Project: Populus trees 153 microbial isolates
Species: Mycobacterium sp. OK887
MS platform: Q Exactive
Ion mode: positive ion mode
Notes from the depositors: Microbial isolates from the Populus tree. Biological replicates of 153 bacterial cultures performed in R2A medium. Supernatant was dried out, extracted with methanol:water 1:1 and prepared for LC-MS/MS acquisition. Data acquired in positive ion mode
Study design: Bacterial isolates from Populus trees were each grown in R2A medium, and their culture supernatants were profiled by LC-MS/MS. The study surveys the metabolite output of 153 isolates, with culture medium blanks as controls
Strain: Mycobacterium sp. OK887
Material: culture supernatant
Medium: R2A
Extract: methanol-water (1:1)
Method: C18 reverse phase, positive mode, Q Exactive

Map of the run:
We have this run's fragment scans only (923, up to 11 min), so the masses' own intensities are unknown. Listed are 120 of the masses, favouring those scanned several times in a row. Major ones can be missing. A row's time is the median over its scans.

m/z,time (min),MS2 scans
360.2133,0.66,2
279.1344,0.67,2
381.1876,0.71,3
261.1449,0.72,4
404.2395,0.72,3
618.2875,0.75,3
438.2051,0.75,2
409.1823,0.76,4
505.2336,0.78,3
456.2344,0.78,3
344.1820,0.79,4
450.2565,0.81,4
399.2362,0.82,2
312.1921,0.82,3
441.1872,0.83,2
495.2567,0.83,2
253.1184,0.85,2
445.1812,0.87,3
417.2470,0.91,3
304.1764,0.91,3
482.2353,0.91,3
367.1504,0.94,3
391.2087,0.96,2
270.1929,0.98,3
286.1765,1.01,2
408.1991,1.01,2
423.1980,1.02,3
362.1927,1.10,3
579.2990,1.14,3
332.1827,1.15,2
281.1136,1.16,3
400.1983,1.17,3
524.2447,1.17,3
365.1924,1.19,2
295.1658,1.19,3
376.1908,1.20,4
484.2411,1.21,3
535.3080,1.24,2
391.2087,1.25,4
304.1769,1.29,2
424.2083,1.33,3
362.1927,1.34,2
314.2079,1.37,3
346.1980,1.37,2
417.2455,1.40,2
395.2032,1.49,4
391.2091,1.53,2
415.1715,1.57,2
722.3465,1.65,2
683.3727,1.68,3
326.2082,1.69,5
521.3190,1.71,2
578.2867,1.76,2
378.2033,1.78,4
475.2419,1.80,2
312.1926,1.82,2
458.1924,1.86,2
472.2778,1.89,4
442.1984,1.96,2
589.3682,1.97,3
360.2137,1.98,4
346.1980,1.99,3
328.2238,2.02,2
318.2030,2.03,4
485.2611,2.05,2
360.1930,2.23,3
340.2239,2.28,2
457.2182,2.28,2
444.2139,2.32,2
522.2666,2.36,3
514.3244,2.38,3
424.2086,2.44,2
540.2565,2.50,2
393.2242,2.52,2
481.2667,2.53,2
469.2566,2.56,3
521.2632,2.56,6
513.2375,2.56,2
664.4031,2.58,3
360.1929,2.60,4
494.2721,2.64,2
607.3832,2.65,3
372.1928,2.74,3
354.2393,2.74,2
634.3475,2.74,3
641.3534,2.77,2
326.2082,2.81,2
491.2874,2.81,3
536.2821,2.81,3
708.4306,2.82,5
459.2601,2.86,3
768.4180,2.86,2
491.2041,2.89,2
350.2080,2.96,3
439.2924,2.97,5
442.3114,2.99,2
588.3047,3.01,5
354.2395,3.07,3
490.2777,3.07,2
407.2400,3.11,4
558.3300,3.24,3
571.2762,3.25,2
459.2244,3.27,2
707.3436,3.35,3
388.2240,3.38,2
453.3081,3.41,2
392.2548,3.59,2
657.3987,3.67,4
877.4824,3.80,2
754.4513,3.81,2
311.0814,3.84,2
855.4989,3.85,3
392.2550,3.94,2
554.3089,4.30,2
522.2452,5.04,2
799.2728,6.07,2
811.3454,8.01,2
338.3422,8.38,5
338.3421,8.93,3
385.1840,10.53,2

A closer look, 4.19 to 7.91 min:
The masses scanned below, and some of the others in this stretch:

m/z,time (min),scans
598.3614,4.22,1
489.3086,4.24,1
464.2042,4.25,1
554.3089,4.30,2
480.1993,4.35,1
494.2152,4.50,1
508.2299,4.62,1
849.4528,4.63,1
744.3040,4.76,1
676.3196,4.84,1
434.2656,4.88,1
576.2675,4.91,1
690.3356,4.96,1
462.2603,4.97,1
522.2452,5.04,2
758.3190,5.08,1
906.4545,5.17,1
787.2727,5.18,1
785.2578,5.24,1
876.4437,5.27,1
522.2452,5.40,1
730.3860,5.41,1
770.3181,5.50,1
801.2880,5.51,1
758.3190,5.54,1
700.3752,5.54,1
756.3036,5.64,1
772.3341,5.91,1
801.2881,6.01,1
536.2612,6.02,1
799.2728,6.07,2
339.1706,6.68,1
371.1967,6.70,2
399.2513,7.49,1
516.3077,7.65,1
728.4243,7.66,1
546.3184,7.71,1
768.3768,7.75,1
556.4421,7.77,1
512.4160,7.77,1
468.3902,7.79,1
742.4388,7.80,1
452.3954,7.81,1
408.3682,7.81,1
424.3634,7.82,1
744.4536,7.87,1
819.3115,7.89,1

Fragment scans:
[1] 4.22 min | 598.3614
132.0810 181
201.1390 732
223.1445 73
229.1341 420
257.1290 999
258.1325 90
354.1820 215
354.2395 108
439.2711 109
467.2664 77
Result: C32H48N5O6+; most likely C32H47N5O6 as [M+H]+. No structure assigned. Class: Carboxylic acids and derivatives.
Assigned peaks: 467.2664: C26H35N4O4+ loss of C6H13NO2; 439.2711: C25H35N4O3+ loss of C7H13NO3; 354.2395: C18H32N3O4+; 354.1820: C20H24N3O3+; 257.1290: C15H17N2O2+; 229.1341: C14H17N2O+; 223.1445: C12H19N2O2+; 201.1390: C13H17N2+; 132.0810: C9H10N+

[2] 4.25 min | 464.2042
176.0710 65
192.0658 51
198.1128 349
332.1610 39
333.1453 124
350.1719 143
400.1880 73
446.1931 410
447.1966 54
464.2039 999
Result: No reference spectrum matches. Candidate ion formulas, none certain: C22H30N3O8+ 0.35. Precursor loses H2O to 446.1931, CH2O2 + H2O to 400.1880.

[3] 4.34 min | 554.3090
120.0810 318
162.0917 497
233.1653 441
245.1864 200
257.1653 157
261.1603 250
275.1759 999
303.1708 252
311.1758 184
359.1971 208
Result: C27H44N3O9+; most likely C27H43N3O9 as [M+H]+. No structure assigned.
Assigned peaks: 359.1971: C20H27N2O4+ loss of C7H17NO5; 303.1708: C17H23N2O3+; 275.1759: C16H23N2O2+; 261.1603: C15H21N2O2+; 257.1653: C16H21N2O+; 245.1864: C12H25N2O3+; 233.1653: C14H21N2O+; 162.0917: C10H12NO+

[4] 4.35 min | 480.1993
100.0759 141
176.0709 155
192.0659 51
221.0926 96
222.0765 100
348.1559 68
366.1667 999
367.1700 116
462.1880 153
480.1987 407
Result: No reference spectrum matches. Candidate ion formulas, none certain: C22H30N3O9+ 0.11. Precursor loses H2O to 462.1880. By mass alone: 100.0759 C5H10NO+.

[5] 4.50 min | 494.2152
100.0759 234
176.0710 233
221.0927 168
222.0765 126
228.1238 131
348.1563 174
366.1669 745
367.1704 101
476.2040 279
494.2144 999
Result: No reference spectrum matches. Candidate ion formulas, none certain: C23H32N3O9+ 0.13. Precursor loses H2O to 476.2040, C6H10O4 to 348.1563. By mass alone: 100.0759 C5H10NO+.

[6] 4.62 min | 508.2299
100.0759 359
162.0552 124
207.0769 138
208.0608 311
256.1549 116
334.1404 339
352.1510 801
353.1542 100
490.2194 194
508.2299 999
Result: Ion formula probably C24H34N3O9+. This ion alone may not settle the call.
Assigned peaks: 508.2299: C24H34N3O9+ (precursor); 490.2194: C24H32N3O8+ loss of H2O; 352.1510: C16H22N3O6+ loss of C8H12O3; 334.1404: C16H20N3O5+ loss of C8H14O4; 256.1549: C13H22NO4+; 208.0608: C10H10NO4+; 207.0769: C10H11N2O3+; 162.0552: C9H8NO2+; 100.0759: C5H10NO+

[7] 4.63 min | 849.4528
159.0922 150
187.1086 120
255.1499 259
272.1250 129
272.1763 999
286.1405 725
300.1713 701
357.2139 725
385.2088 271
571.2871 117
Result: [M+H]+ of C43H60N8O10; a weak lead is CCC(C)C(NC(=O)C(N)Cc1c[nH]c2ccccc12)C(=O)NC(CC(C)C)C(=O)NCC(=O)NC(CC(=O)O)C(=O)NC(C(=O)NC(Cc1ccccc1)C(=O)O)C(C)C or something close to it. Class: Polypeptides.
Assigned peaks: 571.2871: C28H39N6O7+; 300.1713: C17H22N3O2+; 272.1763: C16H22N3O+; 255.1499: C16H19N2O+; 187.1086: C8H15N2O3+; 159.0922: C10H11N2+

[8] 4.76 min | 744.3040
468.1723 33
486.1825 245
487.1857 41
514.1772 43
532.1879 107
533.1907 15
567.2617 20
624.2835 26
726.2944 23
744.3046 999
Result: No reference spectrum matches. Formula: undetermined.

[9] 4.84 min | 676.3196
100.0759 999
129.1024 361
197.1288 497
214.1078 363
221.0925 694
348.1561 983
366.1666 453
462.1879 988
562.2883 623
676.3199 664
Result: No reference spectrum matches. Formula: undetermined. By mass alone: 100.0759 C5H10NO+.

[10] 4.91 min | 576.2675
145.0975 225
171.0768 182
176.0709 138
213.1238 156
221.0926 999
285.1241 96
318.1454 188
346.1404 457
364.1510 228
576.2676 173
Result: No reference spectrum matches. Formula: undetermined. By mass alone: 171.0768 C7H11N2O3+, 145.0975 C6H13N2O2+.

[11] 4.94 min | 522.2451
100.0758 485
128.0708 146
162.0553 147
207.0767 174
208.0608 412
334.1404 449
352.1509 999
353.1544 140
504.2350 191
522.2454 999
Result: C25H36N3O9+; most likely C25H35N3O9 as [M+H]+. No structure assigned. Class: Carboxylic acids and derivatives.
Assigned peaks: 522.2454: C25H36N3O9+ (precursor); 504.2350: C25H34N3O8+ loss of H2O; 352.1509: C16H22N3O6+ loss of C9H14O3; 334.1404: C16H20N3O5+ loss of C9H16O4; 208.0608: C10H10NO4+; 207.0767: C10H11N2O3+; 162.0553: C9H8NO2+; 128.0708: C6H10NO2+; 100.0758: C5H10NO+
Candidates for C25H35N3O9 [M+H]+, with the chance of each: COC(=O)CCCCCCC(=O)N(O)CCCCC(NC(=O)C1COC(c2ccccc2O)=N1)C(=O)O (in silico): 0.10; not listed: 0.90

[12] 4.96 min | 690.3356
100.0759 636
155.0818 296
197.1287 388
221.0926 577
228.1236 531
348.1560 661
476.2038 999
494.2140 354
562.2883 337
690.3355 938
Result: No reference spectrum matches. Candidate ion formulas, none certain: C33H48N5O11+ 0.23. By mass alone: 155.0818 C7H11N2O2+, 100.0759 C5H10NO+.

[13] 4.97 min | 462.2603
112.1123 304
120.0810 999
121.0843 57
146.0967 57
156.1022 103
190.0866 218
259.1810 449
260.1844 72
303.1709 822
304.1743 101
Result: C24H36N3O6+; most likely C24H35N3O6 as [M+H]+. No structure assigned. Class: Carboxylic acids and derivatives.
Assigned peaks: 303.1709: C17H23N2O3+ loss of C7H13NO3; 259.1810: C16H23N2O+; 190.0866: C11H12NO2+; 156.1022: C8H14NO2+; 146.0967: C10H12N+; 112.1123: C7H14N+

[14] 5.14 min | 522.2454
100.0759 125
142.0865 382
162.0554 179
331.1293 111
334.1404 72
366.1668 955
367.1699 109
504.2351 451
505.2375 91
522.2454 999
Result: Ion formula probably C26H32N7O5+.
Assigned peaks: 522.2454: C26H32N7O5+ (precursor); 504.2351: C26H30N7O4+ loss of H2O; 366.1668: C18H20N7O2+ loss of C8H12O3; 162.0554: C9H8NO2+; 142.0865: C7H12NO2+; 100.0759: C5H10NO+
Candidates for C26H31N7O5 [M+H]+, with the chance of each: NC(=O)Nc1ccc(-c2nc(N3CC4CCC(C3)O4)c3cnn(C4CCC5(CC4O)OCCO5)c3n2)cc1 (in silico): 0.13; not listed: 0.87

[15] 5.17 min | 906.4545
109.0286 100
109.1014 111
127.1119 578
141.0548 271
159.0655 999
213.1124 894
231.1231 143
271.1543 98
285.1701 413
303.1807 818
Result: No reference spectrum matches. Formula: undetermined. By mass alone: 159.0655 C7H11O4+, 141.0548 C7H9O3+, 127.1119 C8H15O+, 109.1014 C8H13+, 109.0286 C6H5O2+.

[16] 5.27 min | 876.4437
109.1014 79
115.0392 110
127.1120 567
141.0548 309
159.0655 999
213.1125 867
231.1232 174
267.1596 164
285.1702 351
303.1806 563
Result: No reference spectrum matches. Formula: undetermined. By mass alone: 159.0655 C7H11O4+, 141.0548 C7H9O3+, 127.1120 C8H15O+, 115.0392 C5H7O3+, 109.1014 C8H13+.

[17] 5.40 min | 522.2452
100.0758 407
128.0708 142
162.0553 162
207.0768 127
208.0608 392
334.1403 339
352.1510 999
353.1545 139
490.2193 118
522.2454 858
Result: C25H36N3O9+; most likely C25H35N3O9 as [M+H]+. No structure assigned. Class: Carboxylic acids and derivatives.
Assigned peaks: 522.2454: C25H36N3O9+ (precursor); 490.2193: C24H32N3O8+ loss of CH4O; 352.1510: C16H22N3O6+ loss of C9H14O3; 334.1403: C16H20N3O5+ loss of C9H16O4; 208.0608: C10H10NO4+; 207.0768: C10H11N2O3+; 162.0553: C9H8NO2+; 128.0708: C6H10NO2+; 100.0758: C5H10NO+
Candidates for C25H35N3O9 [M+H]+, with the chance of each: COC(=O)CCCCCCC(=O)N(O)CCCCC(NC(=O)C1COC(c2ccccc2O)=N1)C(=O)O (in silico): 0.10; not listed: 0.90

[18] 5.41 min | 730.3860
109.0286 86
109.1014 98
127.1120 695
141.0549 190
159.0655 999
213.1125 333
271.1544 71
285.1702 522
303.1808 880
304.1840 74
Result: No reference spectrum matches. Formula: undetermined. By mass alone: 159.0655 C7H11O4+, 141.0549 C7H9O3+, 127.1120 C8H15O+, 109.1014 C8H13+, 109.0286 C6H5O2+.

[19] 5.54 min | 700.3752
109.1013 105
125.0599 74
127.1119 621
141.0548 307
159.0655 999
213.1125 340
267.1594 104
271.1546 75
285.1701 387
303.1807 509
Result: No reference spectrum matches. Formula: undetermined. By mass alone: 159.0655 C7H11O4+, 141.0548 C7H9O3+, 127.1119 C8H15O+, 125.0599 C7H9O2+, 109.1013 C8H13+.

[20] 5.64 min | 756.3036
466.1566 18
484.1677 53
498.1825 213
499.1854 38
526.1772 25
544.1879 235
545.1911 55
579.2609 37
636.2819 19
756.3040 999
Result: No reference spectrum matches. Candidate ion formulas, none certain: C30H50N3O19+ 0.10.

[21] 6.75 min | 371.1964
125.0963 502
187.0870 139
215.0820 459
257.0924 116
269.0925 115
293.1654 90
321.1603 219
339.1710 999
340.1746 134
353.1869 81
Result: C21H27N2O4+; most likely C21H26N2O4 as [M+H]+. No structure assigned.
Assigned peaks: 353.1869: C21H25N2O3+ loss of H2O; 339.1710: C20H23N2O3+ loss of CH4O; 321.1603: C20H21N2O2+; 293.1654: C19H21N2O+ loss of C2H6O3; 269.0925: C15H13N2O3+ loss of C6H14O; 257.0924: C14H13N2O3+ loss of C7H14O; 215.0820: C12H11N2O2+ loss of C9H16O2; 187.0870: C11H11N2O+ loss of C10H16O3; 125.0963: C8H13O+

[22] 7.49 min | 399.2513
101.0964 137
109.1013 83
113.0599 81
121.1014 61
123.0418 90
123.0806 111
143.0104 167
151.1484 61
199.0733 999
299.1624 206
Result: Likely Tri(butoxyethyl)phosphate, CCCCOCCOP(=O)(OCCOCCCC)OCCOCCCC (C18H39O7P, [M+H]+). Class: Organic phosphoric acids and derivatives.
Assigned peaks: 299.1624: C12H28O6P+ loss of C6H12O; 199.0733: C6H16O5P+; 151.1484: C11H19+; 143.0104: C2H8O5P+; 123.0806: C8H11O+; 121.1014: C9H13+; 113.0599: C6H9O2+; 109.1013: C8H13+; 101.0964: C6H13O+
Candidates for C18H39O7P [M+H]+, with the chance of each: Tri(butoxyethyl)phosphate, CCCCOCCOP(=O)(OCCOCCCC)OCCOCCCC: 0.89; not listed: 0.11

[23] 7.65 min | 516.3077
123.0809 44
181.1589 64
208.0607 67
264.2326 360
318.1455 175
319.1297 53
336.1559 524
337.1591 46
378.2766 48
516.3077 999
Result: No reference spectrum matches. Candidate ion formulas, none certain: C28H42N3O6+ 0.35. By mass alone: 123.0809 C8H11O+.

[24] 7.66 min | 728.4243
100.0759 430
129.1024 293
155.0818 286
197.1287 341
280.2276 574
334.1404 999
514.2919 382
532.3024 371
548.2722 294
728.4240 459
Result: Ion formula probably C38H58N5O9+.
Assigned peaks: 728.4240: C38H58N5O9+ (precursor); 548.2722: C26H38N5O8+ loss of C12H20O; 532.3024: C28H42N3O7+ loss of C10H16N2O2; 514.2919: C28H40N3O6+; 334.1404: C16H20N3O5+; 280.2276: C17H30NO2+; 197.1287: C10H17N2O2+; 155.0818: C7H11N2O2+; 100.0759: C5H10NO+

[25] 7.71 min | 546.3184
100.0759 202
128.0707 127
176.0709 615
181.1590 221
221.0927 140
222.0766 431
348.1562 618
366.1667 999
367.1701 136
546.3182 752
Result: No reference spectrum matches. Candidate ion formulas, none certain: C29H44N3O7+ 0.32. By mass alone: 128.0707 C6H10NO2+, 100.0759 C5H10NO+.

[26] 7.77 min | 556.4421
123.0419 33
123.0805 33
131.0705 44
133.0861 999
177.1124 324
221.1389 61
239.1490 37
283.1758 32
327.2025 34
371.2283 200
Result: [M+NH4]+ of C28H58O9; a weak lead is Octaethylene glycol monododecyl ether, CCCCCCCCCCCCOCCOCCOCCOCCOCCOCCOCCOCCO or something close to it. Class: Organooxygen compounds.
Assigned peaks: 371.2283: C16H35O9+ loss of C12H27N; 221.1389: C10H21O5+; 177.1124: C8H17O4+; 133.0861: C6H13O3+; 131.0705: C6H11O3+

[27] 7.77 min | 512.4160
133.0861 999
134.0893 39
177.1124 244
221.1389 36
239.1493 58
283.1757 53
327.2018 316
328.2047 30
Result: C26H58NO8+; most likely C26H54O8 as [M+NH4]+. No structure assigned. Class: Organooxygen compounds.
Assigned peaks: 327.2018: C14H31O8+ loss of C12H27N; 283.1757: C12H27O7+; 239.1493: C10H23O6+; 177.1124: C8H17O4+; 133.0861: C6H13O3+
Candidates for C26H54O8 [M+NH4]+, with the chance of each: Dodecylheptaglycol, CCCCCCCCCCCCOCCOCCOCCOCCOCCOCCOCCO: 0.38; CCCCCCCCCCC(C)OCCOCCOCCOCCOCCOCCOCCO (in silico): 0.04; CCCCCCCC(CCCC)OCCOCCOCCOCCOCCOCCOCCO: 0.04; not listed: 0.54

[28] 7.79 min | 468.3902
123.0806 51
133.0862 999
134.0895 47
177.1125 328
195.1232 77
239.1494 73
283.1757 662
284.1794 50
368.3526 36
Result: C24H54NO7+; most likely C24H50O7 as [M+NH4]+. No structure assigned. Class: Organooxygen compounds.
Assigned peaks: 283.1757: C12H27O7+ loss of C12H27N; 239.1494: C10H23O6+; 195.1232: C8H19O5+; 123.0806: C8H11O+

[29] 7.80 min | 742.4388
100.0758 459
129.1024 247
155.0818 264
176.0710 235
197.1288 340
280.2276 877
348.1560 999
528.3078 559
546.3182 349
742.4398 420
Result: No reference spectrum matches. Candidate ion formulas, none certain: C39H60N5O9+ 0.09. By mass alone: 155.0818 C7H11N2O2+, 100.0758 C5H10NO+.

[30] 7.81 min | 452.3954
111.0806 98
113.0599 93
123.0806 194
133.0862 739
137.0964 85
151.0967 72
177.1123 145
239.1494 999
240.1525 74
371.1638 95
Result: C24H54NO6+; most likely C24H50O6 as [M+NH4]+. No structure assigned. Class: Organooxygen compounds.
Assigned peaks: 239.1494: C10H23O6+; 151.0967: C6H15O4+; 137.0964: C9H13O+; 123.0806: C8H11O+; 113.0599: C6H9O2+; 111.0806: C7H11O+

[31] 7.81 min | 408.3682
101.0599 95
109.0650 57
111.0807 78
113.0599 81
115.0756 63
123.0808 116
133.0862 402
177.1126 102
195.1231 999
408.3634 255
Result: [M+NH4]+ of C22H46O5; a weak lead is 2-[2-[2-(2-tetradecoxyethoxy)ethoxy]ethoxy]ethanol, CCCCCCCCCCCCCCOCCOCCOCCOCCO or something close to it.
Assigned peaks: 195.1231: C8H19O5+; 123.0808: C8H11O+; 115.0756: C6H11O2+; 113.0599: C6H9O2+; 111.0807: C7H11O+; 109.0650: C7H9O+; 101.0599: C5H9O2+

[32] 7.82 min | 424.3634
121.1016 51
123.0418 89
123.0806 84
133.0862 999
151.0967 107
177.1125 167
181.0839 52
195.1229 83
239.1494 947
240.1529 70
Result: Likely Laureth-5, CCCCCCCCCCCCOCCOCCOCCOCCOCCO or a close isomer (C22H46O6, [M+NH4]+). Class: Organooxygen compounds.
Assigned peaks: 239.1494: C10H23O6+ loss of C12H27N; 195.1229: C8H19O5+; 151.0967: C6H15O4+; 123.0806: C8H11O+; 121.1016: C9H13+
Candidates for C22H46O6 [M+NH4]+, with the chance of each: Laureth-5, CCCCCCCCCCCCOCCOCCOCCOCCOCCO: 0.43; CCCCCCCCCCC(C)OCCOCCOCCOCCOCCO: 0.17; CCCCCCCCCC(CC)OCCOCCOCCOCCOCCO: 0.04; CCCCCCCC(CCCC)OCCOCCOCCOCCOCCO: 0.03; not listed: 0.33

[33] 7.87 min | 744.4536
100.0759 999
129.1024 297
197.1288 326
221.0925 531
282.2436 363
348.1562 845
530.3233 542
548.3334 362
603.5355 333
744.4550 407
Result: C39H62N5O9+; most likely C39H61N5O9 as [M+H]+. No structure assigned.
Assigned peaks: 744.4550: C39H62N5O9+ (precursor); 548.3334: C29H46N3O7+ loss of C10H16N2O2; 530.3233: C29H44N3O6+; 348.1562: C17H22N3O5+; 282.2436: C17H32NO2+; 221.0925: C11H13N2O3+; 197.1288: C10H17N2O2+; 100.0759: C5H10NO+
Candidates for C39H61N5O9 [M+H]+, with the chance of each: CCCCCCCCCCCC(=O)N(O)CCCCC(NC(=O)C1(C)COC(c2ccccc2O)=N1)C(=O)OC(C)CC(=O)NC1CCCCNC1=O (in silico): 0.10; not listed: 0.90

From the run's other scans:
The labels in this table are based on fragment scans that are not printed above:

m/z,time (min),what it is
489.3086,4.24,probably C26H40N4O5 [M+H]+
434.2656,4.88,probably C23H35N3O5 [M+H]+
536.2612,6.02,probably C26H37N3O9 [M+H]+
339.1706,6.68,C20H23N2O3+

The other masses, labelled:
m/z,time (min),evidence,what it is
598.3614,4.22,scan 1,probably C32H47N5O6 [M+H]+
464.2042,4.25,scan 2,not assigned
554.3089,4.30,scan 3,probably C27H43N3O9 [M+H]+
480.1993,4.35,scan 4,not assigned
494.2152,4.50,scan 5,not assigned
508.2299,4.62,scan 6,tentatively C24H34N3O9+
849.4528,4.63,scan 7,"tentatively CCC(C)C(NC(=O)C(N)Cc1c[nH]c2ccccc12)C(=O)NC(CC(C)C)C(=O)NCC(=O)NC(CC(=O)O)C(=O)NC(C(=O)NC(Cc1ccccc1)C(=O)O)C(C)C or an isomer, C43H60N8O10 [M+H]+"
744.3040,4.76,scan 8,not assigned
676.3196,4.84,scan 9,not assigned
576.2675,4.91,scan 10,not assigned
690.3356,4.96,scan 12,not assigned
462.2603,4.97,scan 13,probably C24H35N3O6 [M+H]+
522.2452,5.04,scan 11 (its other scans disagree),probably C25H35N3O9 [M+H]+
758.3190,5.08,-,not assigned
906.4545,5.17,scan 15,not assigned
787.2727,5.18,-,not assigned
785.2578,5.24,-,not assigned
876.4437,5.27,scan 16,not assigned
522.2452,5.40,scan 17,probably C25H35N3O9 [M+H]+
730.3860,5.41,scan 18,not assigned
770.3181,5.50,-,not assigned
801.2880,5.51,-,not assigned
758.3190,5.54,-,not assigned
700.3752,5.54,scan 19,not assigned
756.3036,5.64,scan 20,not assigned
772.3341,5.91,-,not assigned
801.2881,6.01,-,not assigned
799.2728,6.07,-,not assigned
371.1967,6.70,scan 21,probably C21H26N2O4 [M+H]+
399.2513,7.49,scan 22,"likely Tri(butoxyethyl)phosphate, C18H39O7P [M+H]+, usually a lab contaminant"
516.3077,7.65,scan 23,not assigned
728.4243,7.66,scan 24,tentatively C38H58N5O9+
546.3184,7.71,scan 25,not assigned
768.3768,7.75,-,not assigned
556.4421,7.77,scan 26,"tentatively Octaethylene glycol monododecyl ether or an isomer, C28H58O9 [M+NH4]+, usually a lab contaminant"
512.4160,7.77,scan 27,probably C26H54O8 [M+NH4]+
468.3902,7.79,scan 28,probably C24H50O7 [M+NH4]+
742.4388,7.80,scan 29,not assigned
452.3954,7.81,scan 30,probably C24H50O6 [M+NH4]+
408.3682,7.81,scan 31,"tentatively 2-[2-[2-(2-tetradecoxyethoxy)ethoxy]ethoxy]ethanol or an isomer, C22H46O5 [M+NH4]+, usually a lab contaminant"
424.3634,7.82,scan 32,"likely Laureth-5 or an isomer, C22H46O6 [M+NH4]+, usually a lab contaminant"
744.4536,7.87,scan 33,probably C39H61N5O9 [M+H]+
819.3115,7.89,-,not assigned